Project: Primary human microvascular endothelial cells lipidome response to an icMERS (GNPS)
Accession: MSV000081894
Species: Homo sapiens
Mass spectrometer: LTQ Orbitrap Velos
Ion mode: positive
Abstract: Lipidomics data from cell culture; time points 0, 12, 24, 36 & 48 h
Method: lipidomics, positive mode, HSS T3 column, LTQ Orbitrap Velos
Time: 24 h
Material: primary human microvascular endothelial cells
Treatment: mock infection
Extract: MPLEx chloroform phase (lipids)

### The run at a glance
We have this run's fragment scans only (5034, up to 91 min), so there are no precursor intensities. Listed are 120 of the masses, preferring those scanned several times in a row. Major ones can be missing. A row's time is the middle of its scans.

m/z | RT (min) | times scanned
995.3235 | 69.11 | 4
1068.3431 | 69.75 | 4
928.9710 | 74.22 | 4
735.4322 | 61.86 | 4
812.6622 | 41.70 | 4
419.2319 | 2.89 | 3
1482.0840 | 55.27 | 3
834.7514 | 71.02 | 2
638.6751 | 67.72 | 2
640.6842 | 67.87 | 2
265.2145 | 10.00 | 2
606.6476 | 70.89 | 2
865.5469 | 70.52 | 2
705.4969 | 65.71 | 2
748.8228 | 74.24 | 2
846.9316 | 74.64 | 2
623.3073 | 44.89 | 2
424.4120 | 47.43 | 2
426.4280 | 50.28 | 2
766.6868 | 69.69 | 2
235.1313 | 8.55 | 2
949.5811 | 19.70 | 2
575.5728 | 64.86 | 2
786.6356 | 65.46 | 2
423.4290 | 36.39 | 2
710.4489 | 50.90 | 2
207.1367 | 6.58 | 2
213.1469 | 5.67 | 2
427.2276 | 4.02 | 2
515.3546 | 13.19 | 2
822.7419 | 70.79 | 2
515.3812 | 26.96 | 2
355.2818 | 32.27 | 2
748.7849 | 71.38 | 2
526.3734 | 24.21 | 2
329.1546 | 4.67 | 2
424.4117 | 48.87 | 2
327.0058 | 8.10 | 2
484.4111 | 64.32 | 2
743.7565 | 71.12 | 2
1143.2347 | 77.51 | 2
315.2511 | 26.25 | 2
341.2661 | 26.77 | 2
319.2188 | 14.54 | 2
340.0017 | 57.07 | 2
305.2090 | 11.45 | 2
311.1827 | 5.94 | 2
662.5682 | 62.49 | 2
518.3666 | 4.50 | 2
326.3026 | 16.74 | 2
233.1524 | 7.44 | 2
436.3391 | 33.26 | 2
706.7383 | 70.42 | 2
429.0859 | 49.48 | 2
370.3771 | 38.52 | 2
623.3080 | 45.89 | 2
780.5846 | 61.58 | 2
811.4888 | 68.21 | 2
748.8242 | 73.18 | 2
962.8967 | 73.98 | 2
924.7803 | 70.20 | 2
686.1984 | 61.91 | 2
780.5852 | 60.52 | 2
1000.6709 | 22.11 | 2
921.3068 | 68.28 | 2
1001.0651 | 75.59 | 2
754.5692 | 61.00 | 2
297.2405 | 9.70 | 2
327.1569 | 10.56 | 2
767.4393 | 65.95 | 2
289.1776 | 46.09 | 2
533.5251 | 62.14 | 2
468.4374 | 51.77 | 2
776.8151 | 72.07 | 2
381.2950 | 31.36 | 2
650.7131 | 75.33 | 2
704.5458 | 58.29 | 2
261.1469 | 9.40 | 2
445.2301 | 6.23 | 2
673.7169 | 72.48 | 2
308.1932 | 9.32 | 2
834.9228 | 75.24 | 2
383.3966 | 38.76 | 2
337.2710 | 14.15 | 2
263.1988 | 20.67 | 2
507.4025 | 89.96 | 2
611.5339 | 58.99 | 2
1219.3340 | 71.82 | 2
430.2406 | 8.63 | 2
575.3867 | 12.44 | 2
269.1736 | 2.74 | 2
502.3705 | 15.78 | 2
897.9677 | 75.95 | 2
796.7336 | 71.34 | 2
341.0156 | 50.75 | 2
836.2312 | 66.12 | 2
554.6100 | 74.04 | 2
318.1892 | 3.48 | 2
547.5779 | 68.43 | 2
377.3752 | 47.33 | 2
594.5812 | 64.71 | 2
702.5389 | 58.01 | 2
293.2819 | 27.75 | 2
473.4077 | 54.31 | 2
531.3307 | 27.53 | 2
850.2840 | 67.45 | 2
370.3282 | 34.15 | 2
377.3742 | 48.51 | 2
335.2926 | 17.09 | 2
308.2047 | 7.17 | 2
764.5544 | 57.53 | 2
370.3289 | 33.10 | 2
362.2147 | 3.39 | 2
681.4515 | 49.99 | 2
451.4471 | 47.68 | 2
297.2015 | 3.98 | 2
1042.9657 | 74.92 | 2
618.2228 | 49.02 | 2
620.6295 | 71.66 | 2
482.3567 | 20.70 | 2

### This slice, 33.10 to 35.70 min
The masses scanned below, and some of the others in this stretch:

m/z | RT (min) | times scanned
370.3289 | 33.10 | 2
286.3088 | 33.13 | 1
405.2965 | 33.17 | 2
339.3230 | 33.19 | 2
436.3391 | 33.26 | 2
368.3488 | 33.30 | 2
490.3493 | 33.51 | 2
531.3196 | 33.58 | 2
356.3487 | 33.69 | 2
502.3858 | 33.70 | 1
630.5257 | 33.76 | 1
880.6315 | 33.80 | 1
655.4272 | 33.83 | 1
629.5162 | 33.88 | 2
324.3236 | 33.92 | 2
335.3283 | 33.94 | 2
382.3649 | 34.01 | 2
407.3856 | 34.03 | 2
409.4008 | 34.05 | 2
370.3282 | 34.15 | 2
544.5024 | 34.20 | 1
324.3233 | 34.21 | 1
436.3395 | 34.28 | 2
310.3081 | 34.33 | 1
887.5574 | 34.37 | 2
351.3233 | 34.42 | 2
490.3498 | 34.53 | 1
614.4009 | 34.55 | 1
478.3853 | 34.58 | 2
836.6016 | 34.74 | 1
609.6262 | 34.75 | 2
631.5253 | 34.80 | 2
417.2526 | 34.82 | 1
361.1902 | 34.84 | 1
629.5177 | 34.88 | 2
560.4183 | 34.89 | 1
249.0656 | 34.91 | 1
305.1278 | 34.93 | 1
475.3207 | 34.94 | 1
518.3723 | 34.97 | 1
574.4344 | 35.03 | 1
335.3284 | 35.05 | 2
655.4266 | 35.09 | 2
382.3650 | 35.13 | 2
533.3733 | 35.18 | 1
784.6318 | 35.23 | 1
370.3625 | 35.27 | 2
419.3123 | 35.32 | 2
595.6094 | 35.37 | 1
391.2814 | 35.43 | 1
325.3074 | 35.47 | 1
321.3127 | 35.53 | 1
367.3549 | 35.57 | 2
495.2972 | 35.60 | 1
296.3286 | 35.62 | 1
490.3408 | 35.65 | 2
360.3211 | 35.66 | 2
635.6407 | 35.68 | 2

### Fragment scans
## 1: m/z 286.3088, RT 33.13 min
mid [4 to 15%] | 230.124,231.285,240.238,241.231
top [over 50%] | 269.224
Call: Best ion formula, uncertain: C18H40NO+. This scan alone may not settle the call.

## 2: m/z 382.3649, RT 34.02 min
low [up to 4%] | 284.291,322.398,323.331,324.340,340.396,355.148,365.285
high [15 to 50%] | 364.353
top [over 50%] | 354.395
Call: Composition C24H48NO2+; not identified further. This scan alone may not settle the call. Much of the strong signal is not assigned to this ion.

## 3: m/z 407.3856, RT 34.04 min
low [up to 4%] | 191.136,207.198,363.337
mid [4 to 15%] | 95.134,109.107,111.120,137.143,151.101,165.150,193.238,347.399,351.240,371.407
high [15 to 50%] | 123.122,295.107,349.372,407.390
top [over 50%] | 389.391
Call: Composition C27H51O2+; not identified further. This scan alone may not settle the call. Much of the strong signal is not assigned to this ion.

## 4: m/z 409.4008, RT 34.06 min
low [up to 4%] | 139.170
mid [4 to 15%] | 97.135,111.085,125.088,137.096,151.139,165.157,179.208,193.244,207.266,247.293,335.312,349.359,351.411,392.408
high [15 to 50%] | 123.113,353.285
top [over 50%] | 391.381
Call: Composition C27H53O2+; not identified further. This scan alone may not settle the call. Much of the strong signal is not assigned to this ion.

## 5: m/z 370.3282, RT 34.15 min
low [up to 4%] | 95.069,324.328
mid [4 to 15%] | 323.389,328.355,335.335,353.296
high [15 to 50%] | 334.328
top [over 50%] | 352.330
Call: Best ion formula, uncertain: C22H44NO3+. This scan alone may not settle the call. Much of the strong signal is not assigned to this ion.

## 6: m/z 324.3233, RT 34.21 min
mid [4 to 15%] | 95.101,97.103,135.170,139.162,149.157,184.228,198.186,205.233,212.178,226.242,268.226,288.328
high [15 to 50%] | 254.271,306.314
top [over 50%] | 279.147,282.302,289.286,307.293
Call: Best ion formula, uncertain: C21H42NO+. This scan alone may not settle the call.

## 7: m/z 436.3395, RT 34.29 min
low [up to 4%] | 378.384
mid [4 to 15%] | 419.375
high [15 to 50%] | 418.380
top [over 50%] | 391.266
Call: Best ion formula, uncertain: C26H46NO4+. This scan alone may not settle the call. Much of the strong signal is not assigned to this ion.

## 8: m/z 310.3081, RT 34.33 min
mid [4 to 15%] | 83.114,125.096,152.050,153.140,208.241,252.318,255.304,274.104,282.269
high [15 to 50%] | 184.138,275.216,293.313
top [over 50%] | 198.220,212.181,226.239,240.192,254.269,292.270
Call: Best ion formula, uncertain: C20H40NO+.

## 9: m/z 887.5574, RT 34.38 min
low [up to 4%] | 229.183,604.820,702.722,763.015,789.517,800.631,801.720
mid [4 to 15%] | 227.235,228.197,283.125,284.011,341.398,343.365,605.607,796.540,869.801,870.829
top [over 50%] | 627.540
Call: Best ion formula, uncertain: C47H84O13P+.

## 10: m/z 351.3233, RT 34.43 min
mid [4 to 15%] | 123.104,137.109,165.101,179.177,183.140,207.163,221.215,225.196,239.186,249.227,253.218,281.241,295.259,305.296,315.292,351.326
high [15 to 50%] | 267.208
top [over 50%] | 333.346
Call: Composition C23H43O2+; not identified further. This scan alone may not settle the call. Much of the strong signal is not assigned to this ion.

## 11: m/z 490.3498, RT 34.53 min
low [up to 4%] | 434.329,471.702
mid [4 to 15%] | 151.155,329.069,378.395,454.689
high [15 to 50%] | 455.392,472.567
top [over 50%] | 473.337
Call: Best ion formula, uncertain: C29H48NO5+. This scan alone may not settle the call. Much of the strong signal is not assigned to this ion.

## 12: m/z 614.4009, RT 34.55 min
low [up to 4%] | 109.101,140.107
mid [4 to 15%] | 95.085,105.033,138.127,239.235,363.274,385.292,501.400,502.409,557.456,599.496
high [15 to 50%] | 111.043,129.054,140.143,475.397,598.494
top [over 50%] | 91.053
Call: Best ion formula, uncertain: C36H56NO7+. Confidence 0.68.
Assigned peaks: 385.292: C22H41O5+; 239.235: C16H31O+; 129.054: C6H9O3+; 111.043: C6H7O2+; 105.033: C7H5O+; 95.085: C7H11+; 91.053: C7H7+

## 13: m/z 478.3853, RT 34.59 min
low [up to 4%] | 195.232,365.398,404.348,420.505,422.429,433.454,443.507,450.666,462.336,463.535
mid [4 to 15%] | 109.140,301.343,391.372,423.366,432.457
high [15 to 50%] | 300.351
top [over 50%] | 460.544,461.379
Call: Best ion formula, uncertain: C29H52NO4+. Much of the strong signal is not assigned to this ion.

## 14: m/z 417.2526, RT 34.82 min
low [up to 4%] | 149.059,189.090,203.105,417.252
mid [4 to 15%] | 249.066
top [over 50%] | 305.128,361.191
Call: Tentative formulas, best first: C25H38O3P+ 0.25; C26H38ClO2+ 0.08. Precursor loses C4H8 to 361.191.

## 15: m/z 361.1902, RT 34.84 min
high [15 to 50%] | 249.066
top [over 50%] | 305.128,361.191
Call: Best ion formula, uncertain: C21H30O3P+. Confidence 0.63. Class: Benzene and substituted derivatives.
Assigned peaks: 361.191: precursor; 305.128: C17H22O3P+; 249.066: C13H14O3P+
Chance of each structure for C21H29O3P [M+H]+: CC(C)(C)c1ccc(OP(C)(=O)Oc2ccc(C(C)(C)C)cc2)cc1: 13%; CC(C)(C)c1ccccc1OP(C)(=O)Oc1ccccc1C(C)(C)C (in silico): 3%; not listed: 84%

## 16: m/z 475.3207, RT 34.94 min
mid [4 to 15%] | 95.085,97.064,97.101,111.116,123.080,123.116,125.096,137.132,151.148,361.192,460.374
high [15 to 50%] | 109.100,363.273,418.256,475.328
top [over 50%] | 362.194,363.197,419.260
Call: Precursor loses C4H8 to 419.260. Low-mass fragments fit 151.148 C11H19+, 137.132 C10H17+, 123.116 C9H15+, 111.116 C8H15+, 109.100 C8H13+, 97.101 C7H13+, 97.064 C6H9O+, 95.085 C7H11+.

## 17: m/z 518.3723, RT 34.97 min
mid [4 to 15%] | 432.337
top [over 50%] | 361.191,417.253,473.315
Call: Tentative formulas, best first: C31H53NO3P+ 0.26. Precursor loses C2H7N to 473.315.

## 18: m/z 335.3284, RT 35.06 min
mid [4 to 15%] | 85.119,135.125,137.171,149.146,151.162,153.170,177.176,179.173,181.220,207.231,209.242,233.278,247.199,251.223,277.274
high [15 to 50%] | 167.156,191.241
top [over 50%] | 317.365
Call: Composition C23H43O+; not identified further. This scan alone may not settle the call. Much of the strong signal is not assigned to this ion.

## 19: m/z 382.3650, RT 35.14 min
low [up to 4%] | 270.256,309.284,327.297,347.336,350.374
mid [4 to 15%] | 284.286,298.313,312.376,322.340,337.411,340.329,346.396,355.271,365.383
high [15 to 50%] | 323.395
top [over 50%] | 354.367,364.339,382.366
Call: Composition C24H48NO2+; not identified further. This scan alone may not settle the call.

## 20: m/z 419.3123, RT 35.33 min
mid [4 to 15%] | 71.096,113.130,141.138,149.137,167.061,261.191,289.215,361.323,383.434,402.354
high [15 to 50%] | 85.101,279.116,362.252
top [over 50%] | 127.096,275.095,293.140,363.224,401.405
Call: Best ion formula, uncertain: C26H43O4+. This scan alone may not settle the call. Much of the strong signal is not assigned to this ion.

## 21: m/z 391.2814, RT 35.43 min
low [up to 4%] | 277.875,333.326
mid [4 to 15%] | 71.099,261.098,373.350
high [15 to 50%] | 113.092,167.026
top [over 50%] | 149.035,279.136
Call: Best ion formula, uncertain: C24H39O4+. This scan alone may not settle the call. Much of the strong signal is not assigned to this ion.

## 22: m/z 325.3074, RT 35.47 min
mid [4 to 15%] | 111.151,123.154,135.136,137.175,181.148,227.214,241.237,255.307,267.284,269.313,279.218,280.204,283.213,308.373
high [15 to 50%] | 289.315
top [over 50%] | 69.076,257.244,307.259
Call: Best ion formula, uncertain: C21H41O2+. This scan alone may not settle the call. Much of the strong signal is not assigned to this ion.

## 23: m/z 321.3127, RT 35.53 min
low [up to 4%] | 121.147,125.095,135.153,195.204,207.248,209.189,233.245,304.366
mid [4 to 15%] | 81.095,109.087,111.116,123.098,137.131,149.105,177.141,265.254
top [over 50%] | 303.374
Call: Composition C22H41O+; not identified further. This scan alone may not settle the call. Much of the strong signal is not assigned to this ion.

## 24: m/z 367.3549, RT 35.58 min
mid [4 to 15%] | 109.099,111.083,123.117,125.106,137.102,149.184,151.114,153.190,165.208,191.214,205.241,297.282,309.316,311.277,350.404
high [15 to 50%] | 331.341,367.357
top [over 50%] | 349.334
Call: Composition C24H47O2+; not identified further. This scan alone may not settle the call. Much of the strong signal is not assigned to this ion.

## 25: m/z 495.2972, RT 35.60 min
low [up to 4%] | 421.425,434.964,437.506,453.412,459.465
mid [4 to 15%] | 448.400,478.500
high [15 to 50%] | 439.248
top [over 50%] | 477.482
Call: Best ion formula, uncertain: C29H45NaO3P+. Another ion of the same compound would help confirm this.

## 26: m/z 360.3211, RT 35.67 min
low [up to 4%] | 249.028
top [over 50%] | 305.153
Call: Composition C22H43NNaO+; not identified further. Another ion of the same compound would help confirm this. Much of the strong signal is not assigned to this ion.

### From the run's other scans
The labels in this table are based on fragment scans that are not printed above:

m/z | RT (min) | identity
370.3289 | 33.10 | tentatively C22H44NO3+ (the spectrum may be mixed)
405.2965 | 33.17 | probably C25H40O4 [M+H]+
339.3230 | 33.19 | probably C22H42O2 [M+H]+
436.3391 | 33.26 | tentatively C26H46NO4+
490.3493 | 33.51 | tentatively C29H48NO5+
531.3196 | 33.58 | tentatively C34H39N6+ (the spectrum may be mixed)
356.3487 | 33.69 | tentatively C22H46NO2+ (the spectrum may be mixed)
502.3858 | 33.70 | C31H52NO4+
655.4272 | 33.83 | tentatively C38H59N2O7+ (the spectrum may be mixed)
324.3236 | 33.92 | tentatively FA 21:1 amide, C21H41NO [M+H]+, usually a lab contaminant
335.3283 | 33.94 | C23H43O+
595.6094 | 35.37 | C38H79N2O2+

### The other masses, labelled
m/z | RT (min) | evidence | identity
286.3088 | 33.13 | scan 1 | tentatively C18H40NO+
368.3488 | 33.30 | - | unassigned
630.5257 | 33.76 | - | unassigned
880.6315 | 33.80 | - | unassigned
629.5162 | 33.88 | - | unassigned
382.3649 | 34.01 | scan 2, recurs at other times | probably C24H48NO2+ (the spectrum may be mixed) (perhaps background, or a peak's tail)
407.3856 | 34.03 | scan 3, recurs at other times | probably C27H51O2+ (the spectrum may be mixed) (perhaps background, or a peak's tail)
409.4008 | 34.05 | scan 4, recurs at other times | probably C27H53O2+ (the spectrum may be mixed) (perhaps background, or a peak's tail)
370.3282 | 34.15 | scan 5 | tentatively C22H44NO3+ (the spectrum may be mixed)
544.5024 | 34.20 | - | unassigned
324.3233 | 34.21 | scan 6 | tentatively C21H42NO+
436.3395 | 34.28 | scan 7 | tentatively C26H46NO4+ (the spectrum may be mixed)
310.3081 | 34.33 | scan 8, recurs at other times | tentatively C20H40NO+ (perhaps background, or a peak's tail)
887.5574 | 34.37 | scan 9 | tentatively C47H84O13P+
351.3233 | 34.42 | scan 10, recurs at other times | probably C23H43O2+ (the spectrum may be mixed) (perhaps background, or a peak's tail)
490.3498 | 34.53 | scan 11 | tentatively C29H48NO5+ (the spectrum may be mixed)
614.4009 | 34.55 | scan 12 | tentatively C36H56NO7+
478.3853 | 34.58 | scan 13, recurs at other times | tentatively C29H52NO4+ (the spectrum may be mixed) (perhaps background, or a peak's tail)
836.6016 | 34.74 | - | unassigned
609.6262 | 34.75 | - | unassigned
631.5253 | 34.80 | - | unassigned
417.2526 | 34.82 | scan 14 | unassigned
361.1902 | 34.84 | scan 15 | tentatively C21H30O3P+
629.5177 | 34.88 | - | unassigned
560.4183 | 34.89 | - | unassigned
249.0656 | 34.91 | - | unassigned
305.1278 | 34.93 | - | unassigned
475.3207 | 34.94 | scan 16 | unassigned
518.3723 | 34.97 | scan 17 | unassigned
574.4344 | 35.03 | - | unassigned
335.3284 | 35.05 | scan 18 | probably C23H43O+ (the spectrum may be mixed)
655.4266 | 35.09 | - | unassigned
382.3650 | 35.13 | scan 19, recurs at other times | probably C24H48NO2+ (perhaps background, or a peak's tail)
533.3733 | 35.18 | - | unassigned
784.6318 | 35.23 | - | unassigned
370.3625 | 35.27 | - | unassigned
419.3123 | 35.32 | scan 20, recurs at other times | tentatively C26H43O4+ (the spectrum may be mixed) (perhaps background, or a peak's tail)
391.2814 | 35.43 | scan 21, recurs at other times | tentatively C24H39O4+ (the spectrum may be mixed) (perhaps background, or a peak's tail)
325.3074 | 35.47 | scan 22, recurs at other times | tentatively C21H41O2+ (the spectrum may be mixed) (perhaps background, or a peak's tail)
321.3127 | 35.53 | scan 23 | probably C22H41O+ (the spectrum may be mixed)
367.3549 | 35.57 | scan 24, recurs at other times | probably C24H47O2+ (the spectrum may be mixed) (perhaps background, or a peak's tail)
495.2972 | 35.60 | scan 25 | tentatively C29H45NaO3P+
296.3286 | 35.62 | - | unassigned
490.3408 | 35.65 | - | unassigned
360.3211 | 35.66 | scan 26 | probably C22H43NNaO+ (the spectrum may be mixed)
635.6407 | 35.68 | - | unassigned